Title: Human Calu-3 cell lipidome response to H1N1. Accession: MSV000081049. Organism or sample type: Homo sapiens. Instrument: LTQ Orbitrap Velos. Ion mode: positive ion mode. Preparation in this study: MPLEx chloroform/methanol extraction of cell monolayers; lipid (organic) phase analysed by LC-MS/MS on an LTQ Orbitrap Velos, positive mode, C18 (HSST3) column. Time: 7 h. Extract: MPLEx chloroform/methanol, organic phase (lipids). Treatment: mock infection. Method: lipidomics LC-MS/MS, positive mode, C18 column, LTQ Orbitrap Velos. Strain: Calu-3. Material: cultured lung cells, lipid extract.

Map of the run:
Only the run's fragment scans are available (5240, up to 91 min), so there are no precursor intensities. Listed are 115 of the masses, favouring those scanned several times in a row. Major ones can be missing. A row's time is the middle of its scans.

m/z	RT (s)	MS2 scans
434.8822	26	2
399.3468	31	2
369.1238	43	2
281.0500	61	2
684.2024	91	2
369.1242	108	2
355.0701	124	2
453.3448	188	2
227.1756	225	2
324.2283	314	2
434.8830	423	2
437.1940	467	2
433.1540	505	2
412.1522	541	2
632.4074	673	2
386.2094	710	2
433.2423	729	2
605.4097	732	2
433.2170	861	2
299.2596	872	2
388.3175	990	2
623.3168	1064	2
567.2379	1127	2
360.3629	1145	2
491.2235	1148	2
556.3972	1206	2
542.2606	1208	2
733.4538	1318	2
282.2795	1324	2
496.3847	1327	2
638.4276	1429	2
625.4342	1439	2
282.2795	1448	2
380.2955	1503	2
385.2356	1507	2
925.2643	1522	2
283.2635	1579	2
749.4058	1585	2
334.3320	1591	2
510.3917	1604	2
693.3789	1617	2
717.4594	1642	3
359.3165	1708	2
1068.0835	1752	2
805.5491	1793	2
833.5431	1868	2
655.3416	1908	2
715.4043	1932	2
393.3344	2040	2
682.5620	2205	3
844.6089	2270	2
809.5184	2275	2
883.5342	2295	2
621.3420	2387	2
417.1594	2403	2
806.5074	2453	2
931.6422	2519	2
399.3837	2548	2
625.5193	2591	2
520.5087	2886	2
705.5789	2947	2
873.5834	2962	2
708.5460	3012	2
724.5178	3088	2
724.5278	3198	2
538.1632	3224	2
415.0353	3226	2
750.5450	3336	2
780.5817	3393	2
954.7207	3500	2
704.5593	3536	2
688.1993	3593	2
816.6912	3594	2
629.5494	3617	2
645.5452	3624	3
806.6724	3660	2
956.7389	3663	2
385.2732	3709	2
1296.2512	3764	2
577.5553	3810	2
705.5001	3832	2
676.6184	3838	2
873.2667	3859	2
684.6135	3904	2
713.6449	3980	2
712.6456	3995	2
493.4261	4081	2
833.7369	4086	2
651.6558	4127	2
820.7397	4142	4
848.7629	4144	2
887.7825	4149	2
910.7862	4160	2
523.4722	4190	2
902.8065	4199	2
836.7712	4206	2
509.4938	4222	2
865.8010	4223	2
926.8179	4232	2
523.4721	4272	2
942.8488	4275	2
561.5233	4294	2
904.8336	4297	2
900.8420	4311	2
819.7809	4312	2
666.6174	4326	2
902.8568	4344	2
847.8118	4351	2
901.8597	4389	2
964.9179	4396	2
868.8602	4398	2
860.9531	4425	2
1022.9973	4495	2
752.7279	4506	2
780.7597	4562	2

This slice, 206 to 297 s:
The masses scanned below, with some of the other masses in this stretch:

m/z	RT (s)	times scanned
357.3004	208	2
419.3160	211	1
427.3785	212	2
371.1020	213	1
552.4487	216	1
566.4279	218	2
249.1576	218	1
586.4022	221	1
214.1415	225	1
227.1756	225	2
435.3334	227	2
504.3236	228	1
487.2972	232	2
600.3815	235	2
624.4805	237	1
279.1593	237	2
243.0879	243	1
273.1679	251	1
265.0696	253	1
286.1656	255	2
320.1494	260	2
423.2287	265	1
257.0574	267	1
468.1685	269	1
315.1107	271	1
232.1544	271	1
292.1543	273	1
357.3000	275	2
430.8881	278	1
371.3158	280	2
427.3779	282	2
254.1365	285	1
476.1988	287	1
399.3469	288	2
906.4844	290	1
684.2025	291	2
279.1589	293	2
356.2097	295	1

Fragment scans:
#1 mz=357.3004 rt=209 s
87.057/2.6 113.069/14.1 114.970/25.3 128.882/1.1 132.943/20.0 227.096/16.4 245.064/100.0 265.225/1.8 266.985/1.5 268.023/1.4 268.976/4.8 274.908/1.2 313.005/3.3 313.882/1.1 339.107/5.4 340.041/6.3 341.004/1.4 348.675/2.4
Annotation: Best ion formula, uncertain: C21H41O4+. This scan alone may not settle the call. Much of the strong signal is not assigned to this ion.

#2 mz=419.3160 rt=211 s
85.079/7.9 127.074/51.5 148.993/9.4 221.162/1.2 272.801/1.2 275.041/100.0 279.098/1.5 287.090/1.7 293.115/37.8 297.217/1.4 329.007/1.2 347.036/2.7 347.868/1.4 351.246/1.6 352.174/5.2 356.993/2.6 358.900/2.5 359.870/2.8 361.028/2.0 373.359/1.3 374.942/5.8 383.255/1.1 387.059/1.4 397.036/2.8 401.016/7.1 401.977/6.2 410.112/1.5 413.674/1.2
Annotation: Best ion formula, uncertain: C26H43O4+. This scan alone may not settle the call. Much of the strong signal is not assigned to this ion.

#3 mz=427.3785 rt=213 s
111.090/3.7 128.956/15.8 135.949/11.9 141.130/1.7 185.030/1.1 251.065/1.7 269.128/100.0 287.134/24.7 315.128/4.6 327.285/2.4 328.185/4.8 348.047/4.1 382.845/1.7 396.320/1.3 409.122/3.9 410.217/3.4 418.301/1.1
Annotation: The ion is C26H51O4+. This scan alone may not settle the call. Much of the strong signal is not assigned to this ion.

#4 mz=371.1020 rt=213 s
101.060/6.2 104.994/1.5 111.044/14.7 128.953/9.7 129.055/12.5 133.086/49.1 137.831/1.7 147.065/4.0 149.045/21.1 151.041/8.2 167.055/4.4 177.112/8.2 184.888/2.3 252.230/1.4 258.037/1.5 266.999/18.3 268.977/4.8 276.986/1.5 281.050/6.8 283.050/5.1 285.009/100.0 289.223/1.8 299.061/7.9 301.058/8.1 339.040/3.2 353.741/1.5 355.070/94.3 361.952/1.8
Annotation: Likely siloxane background ion. This scan alone may not settle the call. Estimated probability 0.93.

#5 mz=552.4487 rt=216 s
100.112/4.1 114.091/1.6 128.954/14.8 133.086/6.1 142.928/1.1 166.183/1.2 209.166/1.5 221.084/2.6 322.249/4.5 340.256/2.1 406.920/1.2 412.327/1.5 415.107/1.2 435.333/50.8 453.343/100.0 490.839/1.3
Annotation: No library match. No confident formula. By mass alone: 133.086 C6H13O3+.

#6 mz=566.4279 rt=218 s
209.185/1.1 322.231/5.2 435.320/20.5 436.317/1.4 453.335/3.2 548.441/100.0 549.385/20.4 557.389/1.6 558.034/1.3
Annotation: Best ion formula, uncertain: C30H56N5O5+. This scan alone may not settle the call. Much of the strong signal is not assigned to this ion.

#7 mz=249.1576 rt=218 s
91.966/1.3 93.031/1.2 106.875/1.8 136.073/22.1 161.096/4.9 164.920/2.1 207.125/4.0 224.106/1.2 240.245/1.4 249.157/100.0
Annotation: The ion is C12H22N2NaO2+. This scan alone may not settle the call. Estimated probability 0.96.

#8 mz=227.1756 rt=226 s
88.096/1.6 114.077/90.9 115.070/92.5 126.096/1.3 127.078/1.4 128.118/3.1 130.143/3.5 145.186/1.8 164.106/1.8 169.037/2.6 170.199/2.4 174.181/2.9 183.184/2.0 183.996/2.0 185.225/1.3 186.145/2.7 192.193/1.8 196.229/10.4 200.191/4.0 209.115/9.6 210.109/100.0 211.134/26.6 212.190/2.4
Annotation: Best ion formula, uncertain: C12H23N2O2+. This scan alone may not settle the call. Much of the strong signal is not assigned to this ion.

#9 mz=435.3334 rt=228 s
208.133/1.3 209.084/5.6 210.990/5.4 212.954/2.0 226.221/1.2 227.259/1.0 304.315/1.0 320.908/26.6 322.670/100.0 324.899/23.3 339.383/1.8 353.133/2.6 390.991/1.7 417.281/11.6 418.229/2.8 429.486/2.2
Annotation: Best ion formula, uncertain: C24H43N4O3+. Another ion of the same compound would help confirm this. Much of the strong signal is not assigned to this ion.

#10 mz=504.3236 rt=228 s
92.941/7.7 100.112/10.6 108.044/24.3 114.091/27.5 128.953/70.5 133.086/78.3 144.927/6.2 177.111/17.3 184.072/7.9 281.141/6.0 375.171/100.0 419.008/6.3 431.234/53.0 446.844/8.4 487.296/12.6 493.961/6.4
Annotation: Peaks explained: 431.234 C25H36O4P+, 375.171 C21H28O4P+. Best ion formula, uncertain: C29H47NO4P+. Estimated probability 0.50.

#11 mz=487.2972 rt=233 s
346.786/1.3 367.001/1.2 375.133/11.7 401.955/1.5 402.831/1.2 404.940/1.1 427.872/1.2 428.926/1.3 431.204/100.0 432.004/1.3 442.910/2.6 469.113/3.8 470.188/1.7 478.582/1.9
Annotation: The ion is C29H44O4P+. This scan alone may not settle the call. Much of the strong signal is not assigned to this ion.

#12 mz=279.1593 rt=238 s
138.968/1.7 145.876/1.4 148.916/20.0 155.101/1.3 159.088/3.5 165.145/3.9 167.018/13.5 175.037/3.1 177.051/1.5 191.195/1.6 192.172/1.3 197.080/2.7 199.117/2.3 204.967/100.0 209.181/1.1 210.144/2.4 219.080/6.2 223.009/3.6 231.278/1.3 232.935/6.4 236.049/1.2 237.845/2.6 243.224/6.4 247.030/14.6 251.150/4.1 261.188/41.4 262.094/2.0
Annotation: The ion is C16H23O4+. This scan alone may not settle the call. Much of the strong signal is not assigned to this ion.

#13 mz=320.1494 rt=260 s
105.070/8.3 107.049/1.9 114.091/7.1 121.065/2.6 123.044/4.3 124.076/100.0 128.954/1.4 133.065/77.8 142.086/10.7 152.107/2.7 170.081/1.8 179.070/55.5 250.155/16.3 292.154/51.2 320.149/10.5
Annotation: Fragments: 292.154 C16H22NO4+, 179.070 C10H11O3+, 133.065 C9H9O+, 124.076 C7H10NO+. The ion is C17H22NO5+. Estimated probability 0.98.

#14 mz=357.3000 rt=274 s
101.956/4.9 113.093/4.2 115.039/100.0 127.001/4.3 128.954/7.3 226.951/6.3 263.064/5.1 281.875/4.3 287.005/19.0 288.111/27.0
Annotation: Likely formula C21H40O4 ([M+H]+, ion C21H41O4+). Estimated probability 0.93. Likely class: Fatty Acyls.

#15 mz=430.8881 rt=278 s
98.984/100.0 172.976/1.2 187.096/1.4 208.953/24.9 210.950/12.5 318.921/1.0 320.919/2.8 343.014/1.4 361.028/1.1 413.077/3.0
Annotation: Likely inorganic or metal-containing ion. Estimated probability 0.80.

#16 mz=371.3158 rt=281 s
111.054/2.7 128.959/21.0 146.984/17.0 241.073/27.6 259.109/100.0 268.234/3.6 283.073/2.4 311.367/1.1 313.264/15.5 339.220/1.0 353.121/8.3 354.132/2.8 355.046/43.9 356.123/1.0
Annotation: The ion is C22H43O4+. This scan alone may not settle the call. Much of the strong signal is not assigned to this ion.

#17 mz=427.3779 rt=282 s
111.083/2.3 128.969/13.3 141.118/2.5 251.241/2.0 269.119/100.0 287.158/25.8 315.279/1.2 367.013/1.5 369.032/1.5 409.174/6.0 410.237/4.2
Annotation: The ion is C26H51O4+. This scan alone may not settle the call. Much of the strong signal is not assigned to this ion.

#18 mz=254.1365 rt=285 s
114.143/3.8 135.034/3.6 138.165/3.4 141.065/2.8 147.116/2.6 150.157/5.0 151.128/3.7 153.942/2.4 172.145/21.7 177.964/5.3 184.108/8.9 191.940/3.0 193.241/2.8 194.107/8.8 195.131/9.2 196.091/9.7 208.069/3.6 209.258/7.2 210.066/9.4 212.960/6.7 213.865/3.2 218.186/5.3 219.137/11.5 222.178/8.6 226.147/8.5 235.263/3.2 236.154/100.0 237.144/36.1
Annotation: The ion is C11H21NNaO4+. Another ion of the same compound would help confirm this. Much of the strong signal is not assigned to this ion.

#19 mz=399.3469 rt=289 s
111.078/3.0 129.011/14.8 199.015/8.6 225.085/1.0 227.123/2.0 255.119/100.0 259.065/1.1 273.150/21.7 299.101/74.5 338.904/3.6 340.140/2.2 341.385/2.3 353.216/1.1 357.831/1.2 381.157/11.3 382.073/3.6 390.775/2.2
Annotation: The ion is C24H47O4+. This scan alone may not settle the call. Much of the strong signal is not assigned to this ion.

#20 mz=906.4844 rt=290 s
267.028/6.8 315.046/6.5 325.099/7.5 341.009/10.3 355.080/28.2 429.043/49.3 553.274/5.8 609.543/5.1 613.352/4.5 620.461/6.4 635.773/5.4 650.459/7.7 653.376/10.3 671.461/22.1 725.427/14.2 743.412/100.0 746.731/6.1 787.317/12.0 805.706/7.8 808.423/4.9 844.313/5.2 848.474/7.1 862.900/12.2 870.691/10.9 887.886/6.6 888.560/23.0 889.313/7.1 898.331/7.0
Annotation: Best ion formula, uncertain: C47H72NO16+.

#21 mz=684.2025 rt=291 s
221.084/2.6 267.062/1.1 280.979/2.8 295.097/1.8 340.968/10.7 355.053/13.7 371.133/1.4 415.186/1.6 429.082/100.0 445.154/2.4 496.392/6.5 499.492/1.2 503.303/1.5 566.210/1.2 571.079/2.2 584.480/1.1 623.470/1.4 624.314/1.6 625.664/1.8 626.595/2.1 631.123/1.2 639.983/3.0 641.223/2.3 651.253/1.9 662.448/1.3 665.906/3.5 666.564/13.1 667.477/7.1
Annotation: Likely siloxane background ion. This scan alone may not settle the call. Estimated probability 0.93.

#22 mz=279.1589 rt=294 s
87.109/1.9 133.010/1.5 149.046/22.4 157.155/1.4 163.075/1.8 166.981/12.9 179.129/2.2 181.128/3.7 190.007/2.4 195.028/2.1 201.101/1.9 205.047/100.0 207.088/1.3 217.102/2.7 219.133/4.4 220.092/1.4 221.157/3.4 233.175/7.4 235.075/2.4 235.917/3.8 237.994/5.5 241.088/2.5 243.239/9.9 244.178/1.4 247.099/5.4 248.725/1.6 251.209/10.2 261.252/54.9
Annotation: The ion is C16H23O4+. This scan alone may not settle the call. Much of the strong signal is not assigned to this ion.

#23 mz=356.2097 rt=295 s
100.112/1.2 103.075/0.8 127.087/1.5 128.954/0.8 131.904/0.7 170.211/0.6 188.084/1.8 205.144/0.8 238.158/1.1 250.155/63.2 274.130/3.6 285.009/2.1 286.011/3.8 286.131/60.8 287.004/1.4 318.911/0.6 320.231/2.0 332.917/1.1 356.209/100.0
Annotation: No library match. Ranked ion formulas (unconfirmed): C17H31N3O3P+, score 0.19.

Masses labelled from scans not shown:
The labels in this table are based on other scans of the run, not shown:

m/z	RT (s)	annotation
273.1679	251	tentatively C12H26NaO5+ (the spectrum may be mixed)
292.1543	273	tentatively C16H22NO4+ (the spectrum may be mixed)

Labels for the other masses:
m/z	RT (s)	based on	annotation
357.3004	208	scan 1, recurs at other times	tentatively C21H41O4+ (the spectrum may be mixed) (perhaps background, or a peak's tail)
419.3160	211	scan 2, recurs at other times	tentatively C26H43O4+ (the spectrum may be mixed) (perhaps background, or a peak's tail)
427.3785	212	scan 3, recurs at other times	probably C26H51O4+ (the spectrum may be mixed) (perhaps background, or a peak's tail)
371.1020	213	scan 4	probably a siloxane background ion
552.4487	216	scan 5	unknown
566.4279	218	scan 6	tentatively C30H56N5O5+ (the spectrum may be mixed)
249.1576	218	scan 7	probably C12H22N2NaO2+
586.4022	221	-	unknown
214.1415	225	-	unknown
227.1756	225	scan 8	tentatively C12H23N2O2+ (the spectrum may be mixed)
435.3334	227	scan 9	tentatively C24H43N4O3+ (the spectrum may be mixed)
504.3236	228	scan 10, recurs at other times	tentatively C29H47NO4P+ (perhaps background, or a peak's tail)
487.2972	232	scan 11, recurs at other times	probably C29H44O4P+ (the spectrum may be mixed) (perhaps background, or a peak's tail)
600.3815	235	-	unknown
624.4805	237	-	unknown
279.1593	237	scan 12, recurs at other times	probably C16H23O4+ (the spectrum may be mixed) (perhaps background, or a peak's tail)
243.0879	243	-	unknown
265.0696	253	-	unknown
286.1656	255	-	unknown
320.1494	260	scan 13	C17H22NO5+
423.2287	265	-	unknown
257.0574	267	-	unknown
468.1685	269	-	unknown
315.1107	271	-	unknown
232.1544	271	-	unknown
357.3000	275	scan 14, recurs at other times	probably C21H40O4 [M+H]+ (perhaps background, or a peak's tail)
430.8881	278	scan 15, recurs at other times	probably an inorganic or metal-containing ion (perhaps background, or a peak's tail)
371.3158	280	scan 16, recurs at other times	probably C22H43O4+ (the spectrum may be mixed) (perhaps background, or a peak's tail)
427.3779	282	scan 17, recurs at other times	probably C26H51O4+ (the spectrum may be mixed) (perhaps background, or a peak's tail)
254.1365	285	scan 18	probably C11H21NNaO4+ (the spectrum may be mixed)
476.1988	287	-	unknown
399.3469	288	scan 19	probably C24H47O4+ (the spectrum may be mixed)
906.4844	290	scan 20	tentatively C47H72NO16+
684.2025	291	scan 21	probably a siloxane background ion
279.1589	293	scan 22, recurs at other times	probably C16H23O4+ (the spectrum may be mixed) (perhaps background, or a peak's tail)
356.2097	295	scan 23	unknown